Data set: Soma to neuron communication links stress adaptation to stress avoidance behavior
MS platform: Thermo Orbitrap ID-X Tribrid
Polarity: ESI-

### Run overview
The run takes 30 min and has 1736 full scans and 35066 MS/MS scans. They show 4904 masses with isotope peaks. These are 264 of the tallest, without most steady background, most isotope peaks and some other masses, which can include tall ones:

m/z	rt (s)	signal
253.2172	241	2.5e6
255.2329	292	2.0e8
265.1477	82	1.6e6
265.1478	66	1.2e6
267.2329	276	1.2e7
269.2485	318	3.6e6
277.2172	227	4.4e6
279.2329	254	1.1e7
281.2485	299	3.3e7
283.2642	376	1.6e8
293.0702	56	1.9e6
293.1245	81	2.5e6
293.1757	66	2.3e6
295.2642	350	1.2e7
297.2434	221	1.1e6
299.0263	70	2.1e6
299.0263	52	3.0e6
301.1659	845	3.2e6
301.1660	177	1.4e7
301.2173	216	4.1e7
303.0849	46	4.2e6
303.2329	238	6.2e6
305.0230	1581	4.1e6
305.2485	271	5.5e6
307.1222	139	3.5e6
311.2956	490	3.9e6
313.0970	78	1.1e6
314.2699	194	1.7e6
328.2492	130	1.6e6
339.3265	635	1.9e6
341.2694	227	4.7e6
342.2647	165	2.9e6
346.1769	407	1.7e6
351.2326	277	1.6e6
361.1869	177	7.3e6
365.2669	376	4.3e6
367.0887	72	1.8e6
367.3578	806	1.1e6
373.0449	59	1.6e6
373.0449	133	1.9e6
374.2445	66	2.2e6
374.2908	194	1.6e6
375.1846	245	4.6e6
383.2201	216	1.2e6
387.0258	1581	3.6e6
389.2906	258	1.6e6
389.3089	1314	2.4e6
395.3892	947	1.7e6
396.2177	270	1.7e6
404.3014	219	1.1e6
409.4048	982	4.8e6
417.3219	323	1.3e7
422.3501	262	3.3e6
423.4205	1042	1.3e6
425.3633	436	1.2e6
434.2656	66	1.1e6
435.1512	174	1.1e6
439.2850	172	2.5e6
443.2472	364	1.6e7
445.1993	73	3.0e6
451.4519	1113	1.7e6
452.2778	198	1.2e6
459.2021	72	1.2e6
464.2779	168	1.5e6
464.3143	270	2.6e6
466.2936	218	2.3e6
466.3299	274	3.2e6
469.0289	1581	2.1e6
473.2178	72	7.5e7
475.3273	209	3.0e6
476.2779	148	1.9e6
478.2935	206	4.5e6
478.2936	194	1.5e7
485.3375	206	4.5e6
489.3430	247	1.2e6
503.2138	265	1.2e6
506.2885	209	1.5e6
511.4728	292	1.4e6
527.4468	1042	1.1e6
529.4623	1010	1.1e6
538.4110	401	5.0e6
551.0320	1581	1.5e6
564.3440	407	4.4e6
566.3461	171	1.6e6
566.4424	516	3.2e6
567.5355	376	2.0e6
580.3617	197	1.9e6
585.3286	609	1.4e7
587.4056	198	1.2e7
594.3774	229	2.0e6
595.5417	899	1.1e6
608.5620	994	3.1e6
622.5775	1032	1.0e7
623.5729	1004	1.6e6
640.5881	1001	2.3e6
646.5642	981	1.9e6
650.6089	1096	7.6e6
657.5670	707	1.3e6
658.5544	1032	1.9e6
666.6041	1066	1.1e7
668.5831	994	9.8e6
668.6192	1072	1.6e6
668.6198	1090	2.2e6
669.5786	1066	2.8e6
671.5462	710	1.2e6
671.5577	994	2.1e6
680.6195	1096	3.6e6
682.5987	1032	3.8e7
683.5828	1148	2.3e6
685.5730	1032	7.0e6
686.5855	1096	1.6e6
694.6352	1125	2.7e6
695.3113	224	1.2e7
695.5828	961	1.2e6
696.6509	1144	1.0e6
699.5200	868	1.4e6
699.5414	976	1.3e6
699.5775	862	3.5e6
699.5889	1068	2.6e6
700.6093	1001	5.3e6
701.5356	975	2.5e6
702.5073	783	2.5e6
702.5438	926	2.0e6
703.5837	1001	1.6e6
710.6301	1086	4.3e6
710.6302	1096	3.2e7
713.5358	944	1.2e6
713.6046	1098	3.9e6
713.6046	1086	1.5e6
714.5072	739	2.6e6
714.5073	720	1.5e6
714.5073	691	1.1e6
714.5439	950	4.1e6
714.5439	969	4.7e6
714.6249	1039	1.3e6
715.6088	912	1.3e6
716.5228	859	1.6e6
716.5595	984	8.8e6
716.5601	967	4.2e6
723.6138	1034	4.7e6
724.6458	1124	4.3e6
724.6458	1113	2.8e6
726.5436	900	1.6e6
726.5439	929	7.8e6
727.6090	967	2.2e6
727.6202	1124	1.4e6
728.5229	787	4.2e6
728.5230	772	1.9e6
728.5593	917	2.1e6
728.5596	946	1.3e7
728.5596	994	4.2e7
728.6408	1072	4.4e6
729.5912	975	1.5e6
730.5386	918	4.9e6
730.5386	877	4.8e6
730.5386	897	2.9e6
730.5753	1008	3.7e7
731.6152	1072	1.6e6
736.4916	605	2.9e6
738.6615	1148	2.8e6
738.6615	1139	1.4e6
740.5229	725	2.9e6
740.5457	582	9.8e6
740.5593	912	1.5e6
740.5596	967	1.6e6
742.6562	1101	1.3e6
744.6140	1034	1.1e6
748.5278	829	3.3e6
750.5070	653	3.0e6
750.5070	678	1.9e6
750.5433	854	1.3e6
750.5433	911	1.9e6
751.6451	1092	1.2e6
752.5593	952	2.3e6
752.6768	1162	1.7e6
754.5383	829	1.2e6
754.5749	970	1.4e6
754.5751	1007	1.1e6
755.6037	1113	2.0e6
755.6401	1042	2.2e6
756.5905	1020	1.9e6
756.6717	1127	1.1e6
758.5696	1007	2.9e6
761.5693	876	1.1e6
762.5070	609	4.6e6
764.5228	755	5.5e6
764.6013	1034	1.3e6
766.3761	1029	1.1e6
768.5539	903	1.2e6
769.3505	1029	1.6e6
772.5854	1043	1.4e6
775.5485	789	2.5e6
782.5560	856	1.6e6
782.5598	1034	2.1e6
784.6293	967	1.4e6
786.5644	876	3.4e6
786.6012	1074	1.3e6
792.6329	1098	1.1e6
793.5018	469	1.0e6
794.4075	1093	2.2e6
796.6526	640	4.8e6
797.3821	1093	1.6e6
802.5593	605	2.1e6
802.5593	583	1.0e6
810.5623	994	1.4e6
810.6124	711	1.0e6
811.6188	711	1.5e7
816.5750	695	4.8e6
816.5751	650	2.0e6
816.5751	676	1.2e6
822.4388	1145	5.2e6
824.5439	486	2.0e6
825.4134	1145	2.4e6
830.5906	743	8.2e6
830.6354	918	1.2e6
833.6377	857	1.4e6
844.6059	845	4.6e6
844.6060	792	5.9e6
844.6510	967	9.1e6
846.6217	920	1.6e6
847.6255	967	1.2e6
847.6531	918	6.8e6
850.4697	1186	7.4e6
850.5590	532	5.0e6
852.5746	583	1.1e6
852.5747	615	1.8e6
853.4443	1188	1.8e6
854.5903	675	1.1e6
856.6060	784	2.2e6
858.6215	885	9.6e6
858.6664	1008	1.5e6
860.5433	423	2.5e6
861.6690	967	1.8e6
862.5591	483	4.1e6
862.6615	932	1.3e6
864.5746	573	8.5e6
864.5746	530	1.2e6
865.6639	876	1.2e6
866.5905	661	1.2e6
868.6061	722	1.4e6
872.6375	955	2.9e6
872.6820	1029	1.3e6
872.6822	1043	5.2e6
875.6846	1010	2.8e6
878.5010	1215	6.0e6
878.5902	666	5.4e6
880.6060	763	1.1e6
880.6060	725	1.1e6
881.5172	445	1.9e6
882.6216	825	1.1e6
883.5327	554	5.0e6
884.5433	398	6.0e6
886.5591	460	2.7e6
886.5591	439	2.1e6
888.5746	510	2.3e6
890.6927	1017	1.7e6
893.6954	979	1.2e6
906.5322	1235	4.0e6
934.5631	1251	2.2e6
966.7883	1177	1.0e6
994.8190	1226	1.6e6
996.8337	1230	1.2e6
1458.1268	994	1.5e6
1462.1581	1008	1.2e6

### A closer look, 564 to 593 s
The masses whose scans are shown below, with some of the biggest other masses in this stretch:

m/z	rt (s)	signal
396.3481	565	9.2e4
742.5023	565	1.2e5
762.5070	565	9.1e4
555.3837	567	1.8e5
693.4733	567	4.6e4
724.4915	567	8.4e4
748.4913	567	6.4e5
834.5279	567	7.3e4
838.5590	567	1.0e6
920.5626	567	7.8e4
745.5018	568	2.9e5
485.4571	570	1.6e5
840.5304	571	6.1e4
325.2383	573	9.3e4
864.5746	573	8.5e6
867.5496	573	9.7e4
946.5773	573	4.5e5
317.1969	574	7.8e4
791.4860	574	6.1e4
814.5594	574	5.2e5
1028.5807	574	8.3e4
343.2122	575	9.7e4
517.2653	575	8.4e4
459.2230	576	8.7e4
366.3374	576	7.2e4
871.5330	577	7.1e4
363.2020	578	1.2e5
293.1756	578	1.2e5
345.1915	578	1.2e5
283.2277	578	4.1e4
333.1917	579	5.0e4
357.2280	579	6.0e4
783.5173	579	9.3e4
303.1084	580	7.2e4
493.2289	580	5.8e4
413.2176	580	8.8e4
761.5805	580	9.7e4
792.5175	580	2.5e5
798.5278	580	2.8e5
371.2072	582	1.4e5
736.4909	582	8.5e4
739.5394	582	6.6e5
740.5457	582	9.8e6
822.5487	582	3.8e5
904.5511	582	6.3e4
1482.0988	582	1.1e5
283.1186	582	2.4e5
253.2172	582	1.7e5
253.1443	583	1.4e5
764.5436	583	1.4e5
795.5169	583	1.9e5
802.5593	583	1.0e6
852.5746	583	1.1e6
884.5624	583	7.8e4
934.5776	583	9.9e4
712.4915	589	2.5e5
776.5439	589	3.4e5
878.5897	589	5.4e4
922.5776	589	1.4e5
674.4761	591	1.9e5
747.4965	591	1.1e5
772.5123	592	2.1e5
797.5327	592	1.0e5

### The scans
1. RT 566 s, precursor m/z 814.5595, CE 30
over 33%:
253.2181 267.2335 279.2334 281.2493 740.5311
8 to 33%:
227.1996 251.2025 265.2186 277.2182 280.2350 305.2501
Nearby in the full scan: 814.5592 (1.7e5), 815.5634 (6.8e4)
Lipid PC 34:3 (C42H78NO8P, [M+CH3COO]-); chains and positions are not fixed.
Fragment ions: 281.2493 = C18H33O2-; 279.2334 = C18H31O2-; 277.2182 = C18H29O2-; 267.2335 = C17H31O2-; 253.2181 = C16H29O2-; 251.2025 = C16H27O2-

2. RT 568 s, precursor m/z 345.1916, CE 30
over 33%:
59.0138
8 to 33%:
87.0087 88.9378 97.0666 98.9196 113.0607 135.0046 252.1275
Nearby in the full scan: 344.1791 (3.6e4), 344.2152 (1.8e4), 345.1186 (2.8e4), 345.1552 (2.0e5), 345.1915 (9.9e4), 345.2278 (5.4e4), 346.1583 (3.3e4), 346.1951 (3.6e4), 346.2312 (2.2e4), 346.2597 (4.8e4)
Ion formula C17H29O7-; adduct and structure open.
Fragment ions: 113.0607 = C6H9O2-; 97.0666 = C6H9O-; 87.0087 = C3H3O3-; 59.0138 = C2H3O2-

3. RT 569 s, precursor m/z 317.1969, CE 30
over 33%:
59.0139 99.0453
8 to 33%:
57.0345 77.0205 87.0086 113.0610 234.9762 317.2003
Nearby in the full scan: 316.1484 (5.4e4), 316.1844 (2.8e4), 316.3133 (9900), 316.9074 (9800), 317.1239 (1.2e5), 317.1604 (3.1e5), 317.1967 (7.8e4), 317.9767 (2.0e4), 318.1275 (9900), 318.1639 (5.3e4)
Ion formula C16H29O6-; adduct and structure open.
Fragment ions: 317.2003 = C16H29O6- (precursor); 113.0610 = C6H9O2-; 99.0453 = C5H7O2-; 87.0086 = C3H3O3-; 59.0139 = C2H3O2-; 57.0345 = C3H5O-

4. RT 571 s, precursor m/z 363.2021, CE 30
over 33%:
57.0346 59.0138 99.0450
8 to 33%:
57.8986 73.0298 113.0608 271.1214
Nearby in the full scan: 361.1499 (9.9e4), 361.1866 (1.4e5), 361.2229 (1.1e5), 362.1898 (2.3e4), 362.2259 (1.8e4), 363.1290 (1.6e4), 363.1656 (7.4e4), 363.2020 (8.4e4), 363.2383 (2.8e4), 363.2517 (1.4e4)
Ion formula C17H31O8-; adduct and structure open.
Fragment ions: 113.0608 = C6H9O2-; 99.0450 = C5H7O2-; 73.0298 = C3H5O2-; 59.0138 = C2H3O2-; 57.0346 = C3H5O-

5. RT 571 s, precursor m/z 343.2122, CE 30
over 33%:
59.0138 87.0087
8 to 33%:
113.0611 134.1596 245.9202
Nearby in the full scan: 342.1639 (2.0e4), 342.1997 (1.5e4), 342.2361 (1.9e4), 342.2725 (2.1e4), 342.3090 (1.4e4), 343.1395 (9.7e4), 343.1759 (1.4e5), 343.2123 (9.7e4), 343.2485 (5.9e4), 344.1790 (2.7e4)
Ion formula C18H31O6-; adduct and structure open.
Fragment ions: 113.0611 = C6H9O2-; 87.0087 = C3H3O3-; 59.0138 = C2H3O2-

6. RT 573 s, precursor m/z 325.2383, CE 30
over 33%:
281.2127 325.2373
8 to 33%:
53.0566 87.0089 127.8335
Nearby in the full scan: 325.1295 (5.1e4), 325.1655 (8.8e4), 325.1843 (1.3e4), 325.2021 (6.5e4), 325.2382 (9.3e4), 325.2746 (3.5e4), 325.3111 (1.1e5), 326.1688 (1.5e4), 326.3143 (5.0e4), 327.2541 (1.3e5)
Ion formula C19H33O4-; adduct and structure open.
Fragment ions: 325.2373 = C19H33O4- (precursor); 281.2127 = C17H29O3- (loss of C2H4O); 87.0089 = C3H3O3-

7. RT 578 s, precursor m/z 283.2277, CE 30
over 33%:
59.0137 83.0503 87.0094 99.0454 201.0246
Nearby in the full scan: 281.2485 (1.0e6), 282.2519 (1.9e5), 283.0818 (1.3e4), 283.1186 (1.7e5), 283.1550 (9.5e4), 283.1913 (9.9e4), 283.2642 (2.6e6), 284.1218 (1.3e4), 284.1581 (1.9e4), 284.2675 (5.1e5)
Ion formula C17H31O3-; adduct and structure open.
Fragment ions: 99.0454 = C5H7O2-; 87.0094 = C3H3O3-; 83.0503 = C5H7O-; 59.0137 = C2H3O2-

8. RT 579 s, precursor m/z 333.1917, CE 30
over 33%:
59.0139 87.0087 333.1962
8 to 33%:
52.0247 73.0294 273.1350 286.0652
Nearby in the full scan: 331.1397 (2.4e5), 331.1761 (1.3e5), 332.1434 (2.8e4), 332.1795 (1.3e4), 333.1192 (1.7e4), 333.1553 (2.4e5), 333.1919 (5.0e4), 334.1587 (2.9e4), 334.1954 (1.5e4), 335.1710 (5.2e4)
Ion formula C16H29O7-; adduct and structure open. A better scan would help confirm this. The spectrum may be mixed.
Fragment ions: 273.1350 = C13H21O6- (loss of C3H8O); 87.0087 = C3H3O3-; 73.0294 = C3H5O2-; 59.0139 = C2H3O2-

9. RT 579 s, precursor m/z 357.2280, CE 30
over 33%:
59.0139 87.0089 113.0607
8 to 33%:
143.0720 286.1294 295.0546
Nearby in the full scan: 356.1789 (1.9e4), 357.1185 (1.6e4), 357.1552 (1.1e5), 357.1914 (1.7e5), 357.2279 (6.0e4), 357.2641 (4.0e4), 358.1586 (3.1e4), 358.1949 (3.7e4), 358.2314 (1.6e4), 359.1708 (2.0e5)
Ion formula probably C19H33O6-. The spectrum may be mixed.
Fragment ions: 143.0720 = C7H11O3-; 113.0607 = C6H9O2-; 87.0089 = C3H3O3-; 59.0139 = C2H3O2-

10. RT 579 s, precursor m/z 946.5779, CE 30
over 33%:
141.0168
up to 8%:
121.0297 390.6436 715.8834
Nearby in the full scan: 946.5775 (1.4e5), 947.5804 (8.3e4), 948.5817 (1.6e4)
Ion formula probably C50H86NNaO12P-. Another ion of the same compound would help confirm this.
Fragment ions: 141.0168 = C4H6NaO4-; 121.0297 = C7H5O2-

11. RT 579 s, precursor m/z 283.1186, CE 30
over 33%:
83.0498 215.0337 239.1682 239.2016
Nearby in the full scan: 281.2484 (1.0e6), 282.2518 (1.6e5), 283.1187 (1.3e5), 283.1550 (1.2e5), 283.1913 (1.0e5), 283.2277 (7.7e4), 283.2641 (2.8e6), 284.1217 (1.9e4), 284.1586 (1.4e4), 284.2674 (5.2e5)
Ion formula probably C14H19O6-. A better scan would help confirm this. The spectrum may be mixed.

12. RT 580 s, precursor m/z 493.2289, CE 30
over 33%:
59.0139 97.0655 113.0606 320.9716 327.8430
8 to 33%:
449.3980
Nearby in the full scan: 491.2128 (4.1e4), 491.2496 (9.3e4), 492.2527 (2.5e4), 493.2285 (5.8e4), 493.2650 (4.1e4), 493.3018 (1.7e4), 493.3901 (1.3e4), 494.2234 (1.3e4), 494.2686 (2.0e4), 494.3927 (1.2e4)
Ion formula C22H37O12-; adduct and structure open. Another ion of the same compound would help confirm this.
Fragment ions: 113.0606 = C6H9O2-; 97.0655 = C6H9O-; 59.0139 = C2H3O2-

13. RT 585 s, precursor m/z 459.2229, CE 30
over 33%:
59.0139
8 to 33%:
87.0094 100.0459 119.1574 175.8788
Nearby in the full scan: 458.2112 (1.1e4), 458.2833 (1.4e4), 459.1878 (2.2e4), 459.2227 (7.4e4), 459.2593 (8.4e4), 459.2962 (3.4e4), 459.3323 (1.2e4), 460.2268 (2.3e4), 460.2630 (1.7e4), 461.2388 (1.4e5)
Ion formula probably C22H35O10-. The spectrum may be mixed.
Fragment ions: 87.0094 = C3H3O3-; 59.0139 = C2H3O2-

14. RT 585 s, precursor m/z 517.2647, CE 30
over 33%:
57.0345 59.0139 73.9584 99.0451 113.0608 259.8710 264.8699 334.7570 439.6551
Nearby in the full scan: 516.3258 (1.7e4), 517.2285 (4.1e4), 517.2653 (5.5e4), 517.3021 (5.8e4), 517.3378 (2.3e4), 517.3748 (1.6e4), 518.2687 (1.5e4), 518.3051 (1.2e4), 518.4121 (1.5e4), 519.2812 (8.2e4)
Ion formula probably C25H41O11-. The spectrum may be mixed.
Fragment ions: 113.0608 = C6H9O2-; 99.0451 = C5H7O2-; 59.0139 = C2H3O2-; 57.0345 = C3H5O-

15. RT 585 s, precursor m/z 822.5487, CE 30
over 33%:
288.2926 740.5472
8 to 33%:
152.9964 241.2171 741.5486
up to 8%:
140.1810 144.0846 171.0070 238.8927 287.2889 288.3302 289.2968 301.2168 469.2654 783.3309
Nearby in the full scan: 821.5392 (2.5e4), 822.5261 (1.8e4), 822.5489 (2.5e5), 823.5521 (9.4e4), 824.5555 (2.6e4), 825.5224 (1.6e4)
Ion formula probably C42H81NO12P-. Another ion of the same compound would help confirm this.

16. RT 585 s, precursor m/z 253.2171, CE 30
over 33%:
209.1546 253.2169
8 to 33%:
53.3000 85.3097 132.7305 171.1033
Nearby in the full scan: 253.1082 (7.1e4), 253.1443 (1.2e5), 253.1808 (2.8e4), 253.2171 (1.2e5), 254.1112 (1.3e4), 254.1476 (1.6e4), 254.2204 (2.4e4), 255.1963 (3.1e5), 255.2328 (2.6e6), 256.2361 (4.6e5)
Ion formula C16H29O2-; adduct and structure open. Likely class: Fatty Acyls. May be an in-source fragment. The spectrum may be mixed.
Fragment ions: 253.2169 = C16H29O2- (precursor); 209.1546 = C13H21O2- (loss of C3H8)

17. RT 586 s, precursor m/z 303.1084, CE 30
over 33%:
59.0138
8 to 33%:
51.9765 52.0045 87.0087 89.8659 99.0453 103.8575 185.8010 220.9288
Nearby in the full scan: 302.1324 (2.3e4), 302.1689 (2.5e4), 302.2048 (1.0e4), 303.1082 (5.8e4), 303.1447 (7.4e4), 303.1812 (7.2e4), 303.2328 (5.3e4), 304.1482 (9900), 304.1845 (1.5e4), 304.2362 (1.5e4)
Ion formula probably C13H19O8-. The spectrum may be mixed.
Fragment ions: 99.0453 = C5H7O2-; 87.0087 = C3H3O3-; 59.0138 = C2H3O2-

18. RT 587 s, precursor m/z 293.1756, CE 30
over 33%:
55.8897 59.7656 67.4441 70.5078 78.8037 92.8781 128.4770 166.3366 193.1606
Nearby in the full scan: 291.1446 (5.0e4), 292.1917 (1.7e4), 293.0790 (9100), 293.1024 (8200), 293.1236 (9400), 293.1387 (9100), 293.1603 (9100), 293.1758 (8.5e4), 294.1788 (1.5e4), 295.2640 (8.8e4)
Ion formula C17H25O4-; adduct and structure open. A better scan would help confirm this. Much of the strong signal is not assigned to this ion.

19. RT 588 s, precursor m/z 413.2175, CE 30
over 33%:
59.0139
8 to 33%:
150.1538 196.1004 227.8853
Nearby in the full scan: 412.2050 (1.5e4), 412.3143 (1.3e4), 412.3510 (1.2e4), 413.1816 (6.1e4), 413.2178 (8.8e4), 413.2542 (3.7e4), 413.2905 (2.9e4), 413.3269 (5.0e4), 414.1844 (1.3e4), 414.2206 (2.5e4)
Ion formula probably C21H33O8-. The spectrum may be mixed.
Fragment ions: 59.0139 = C2H3O2-

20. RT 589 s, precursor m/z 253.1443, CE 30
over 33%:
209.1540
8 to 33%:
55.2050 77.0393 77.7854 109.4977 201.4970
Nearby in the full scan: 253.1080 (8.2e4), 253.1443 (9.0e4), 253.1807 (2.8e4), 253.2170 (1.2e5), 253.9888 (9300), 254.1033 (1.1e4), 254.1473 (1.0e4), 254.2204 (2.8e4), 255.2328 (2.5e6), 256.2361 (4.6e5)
Ion C14H21O4-, likely [M-H]- of C14H22O4; structure open. A better scan would help confirm this. The spectrum may be mixed.
Fragment ions: 209.1540 = C13H21O2- (loss of CO2); 77.0393 = C6H5-
Candidates for C14H22O4 [M-H]-, with the chance of each: 0.23 C=C1C(=O)OC(CCCCCCCC)C1C(=O)O; 0.04 4-methyl-2-octyl-5-oxo-2H-furan-3-carboxylic acid, CCCCCCCCC1OC(=O)C(C)=C1C(=O)O; 0.73 none of these

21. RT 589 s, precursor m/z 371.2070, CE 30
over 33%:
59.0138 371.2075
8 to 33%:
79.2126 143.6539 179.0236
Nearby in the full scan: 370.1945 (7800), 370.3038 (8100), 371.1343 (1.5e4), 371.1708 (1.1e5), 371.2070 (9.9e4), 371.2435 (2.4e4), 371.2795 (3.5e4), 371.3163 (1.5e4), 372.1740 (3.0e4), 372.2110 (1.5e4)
Ion formula C19H31O7-; adduct and structure open. A better scan would help confirm this. The spectrum may be mixed.
Fragment ions: 371.2075 = C19H31O7- (precursor); 59.0138 = C2H3O2-

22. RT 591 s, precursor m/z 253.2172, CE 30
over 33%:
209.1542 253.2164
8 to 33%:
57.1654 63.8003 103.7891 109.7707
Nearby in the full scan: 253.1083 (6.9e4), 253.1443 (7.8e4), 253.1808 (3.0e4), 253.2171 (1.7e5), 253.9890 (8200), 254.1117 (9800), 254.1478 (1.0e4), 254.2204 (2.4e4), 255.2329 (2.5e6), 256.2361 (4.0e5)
Ion C16H29O2-, likely [M-H]- of C16H30O2; structure open. A better scan would help confirm this. The spectrum may be mixed.
Fragment ions: 253.2164 = C16H29O2- (precursor); 209.1542 = C13H21O2- (loss of C3H8)

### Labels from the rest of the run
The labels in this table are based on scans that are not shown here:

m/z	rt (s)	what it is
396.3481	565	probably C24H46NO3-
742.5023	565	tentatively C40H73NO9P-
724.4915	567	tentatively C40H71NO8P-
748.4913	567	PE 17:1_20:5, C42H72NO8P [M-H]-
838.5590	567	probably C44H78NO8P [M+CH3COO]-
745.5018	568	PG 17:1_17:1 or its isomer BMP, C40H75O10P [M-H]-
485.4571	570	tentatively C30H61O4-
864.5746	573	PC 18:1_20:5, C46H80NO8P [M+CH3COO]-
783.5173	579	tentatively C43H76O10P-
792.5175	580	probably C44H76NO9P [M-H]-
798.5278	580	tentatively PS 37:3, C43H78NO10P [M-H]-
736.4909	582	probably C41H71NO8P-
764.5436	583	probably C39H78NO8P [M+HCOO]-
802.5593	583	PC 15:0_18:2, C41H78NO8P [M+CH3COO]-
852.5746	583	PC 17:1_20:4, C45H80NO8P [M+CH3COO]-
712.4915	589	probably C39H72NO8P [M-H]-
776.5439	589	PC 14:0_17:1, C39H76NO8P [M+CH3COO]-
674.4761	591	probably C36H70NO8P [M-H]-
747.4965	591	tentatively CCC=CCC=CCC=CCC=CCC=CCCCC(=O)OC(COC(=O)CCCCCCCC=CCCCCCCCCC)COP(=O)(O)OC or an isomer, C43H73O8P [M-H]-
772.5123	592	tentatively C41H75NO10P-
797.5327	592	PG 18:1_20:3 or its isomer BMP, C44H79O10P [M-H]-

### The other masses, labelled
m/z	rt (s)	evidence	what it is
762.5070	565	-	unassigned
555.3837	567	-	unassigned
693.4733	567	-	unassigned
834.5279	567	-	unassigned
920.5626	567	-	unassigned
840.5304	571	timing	probably [M+Cl]- of the molecule that gives 864.5746 (PC 18:1_20:5)
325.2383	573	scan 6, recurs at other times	C19H33O4- (perhaps background, or a peak's tail)
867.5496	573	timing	probably [M+NO3]- of the molecule that gives 864.5746 (PC 18:1_20:5)
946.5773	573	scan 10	tentatively C50H86NNaO12P-
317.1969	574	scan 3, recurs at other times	C16H29O6- (perhaps background, or a peak's tail)
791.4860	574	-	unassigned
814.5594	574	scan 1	PC 34:3, C42H78NO8P [M+CH3COO]-
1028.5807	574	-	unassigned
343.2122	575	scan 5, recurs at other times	C18H31O6- (perhaps background, or a peak's tail)
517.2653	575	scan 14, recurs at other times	tentatively C25H41O11- (the spectrum may be mixed) (perhaps background, or a peak's tail)
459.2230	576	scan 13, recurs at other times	tentatively C22H35O10- (the spectrum may be mixed) (perhaps background, or a peak's tail)
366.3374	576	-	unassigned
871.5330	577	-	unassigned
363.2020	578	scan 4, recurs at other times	C17H31O8- (perhaps background, or a peak's tail)
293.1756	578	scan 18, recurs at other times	probably C17H25O4- (the spectrum may be mixed) (perhaps background, or a peak's tail)
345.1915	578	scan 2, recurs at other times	C17H29O7- (perhaps background, or a peak's tail)
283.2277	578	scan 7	C17H31O3-
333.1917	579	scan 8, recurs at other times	probably C16H29O7- (the spectrum may be mixed) (perhaps background, or a peak's tail)
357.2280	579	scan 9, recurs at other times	tentatively C19H33O6- (the spectrum may be mixed) (perhaps background, or a peak's tail)
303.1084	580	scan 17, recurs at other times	tentatively C13H19O8- (the spectrum may be mixed) (perhaps background, or a peak's tail)
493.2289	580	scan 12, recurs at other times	probably C22H37O12- (perhaps background, or a peak's tail)
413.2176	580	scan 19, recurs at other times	tentatively C21H33O8- (the spectrum may be mixed) (perhaps background, or a peak's tail)
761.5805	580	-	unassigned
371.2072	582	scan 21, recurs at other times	probably C19H31O7- (the spectrum may be mixed) (perhaps background, or a peak's tail)
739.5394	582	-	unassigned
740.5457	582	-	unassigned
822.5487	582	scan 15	tentatively C42H81NO12P-
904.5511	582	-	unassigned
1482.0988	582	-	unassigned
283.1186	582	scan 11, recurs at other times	tentatively C14H19O6- (the spectrum may be mixed) (perhaps background, or a peak's tail)
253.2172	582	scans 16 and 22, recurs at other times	probably C16H30O2 [M-H]- (the spectrum may be mixed) (perhaps background, or a peak's tail)
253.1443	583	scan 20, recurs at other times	probably C14H22O4 [M-H]- (the spectrum may be mixed) (perhaps background, or a peak's tail)
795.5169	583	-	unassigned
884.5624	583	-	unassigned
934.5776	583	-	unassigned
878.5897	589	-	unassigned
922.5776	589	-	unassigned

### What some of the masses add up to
- At 573 s, 3 masses probably come from one molecule, PC 18:1_20:5 (C46H80NO8P): 864.5746 [M+CH3COO]-, 840.5304 [M+Cl]- and 867.5496 [M+NO3]-.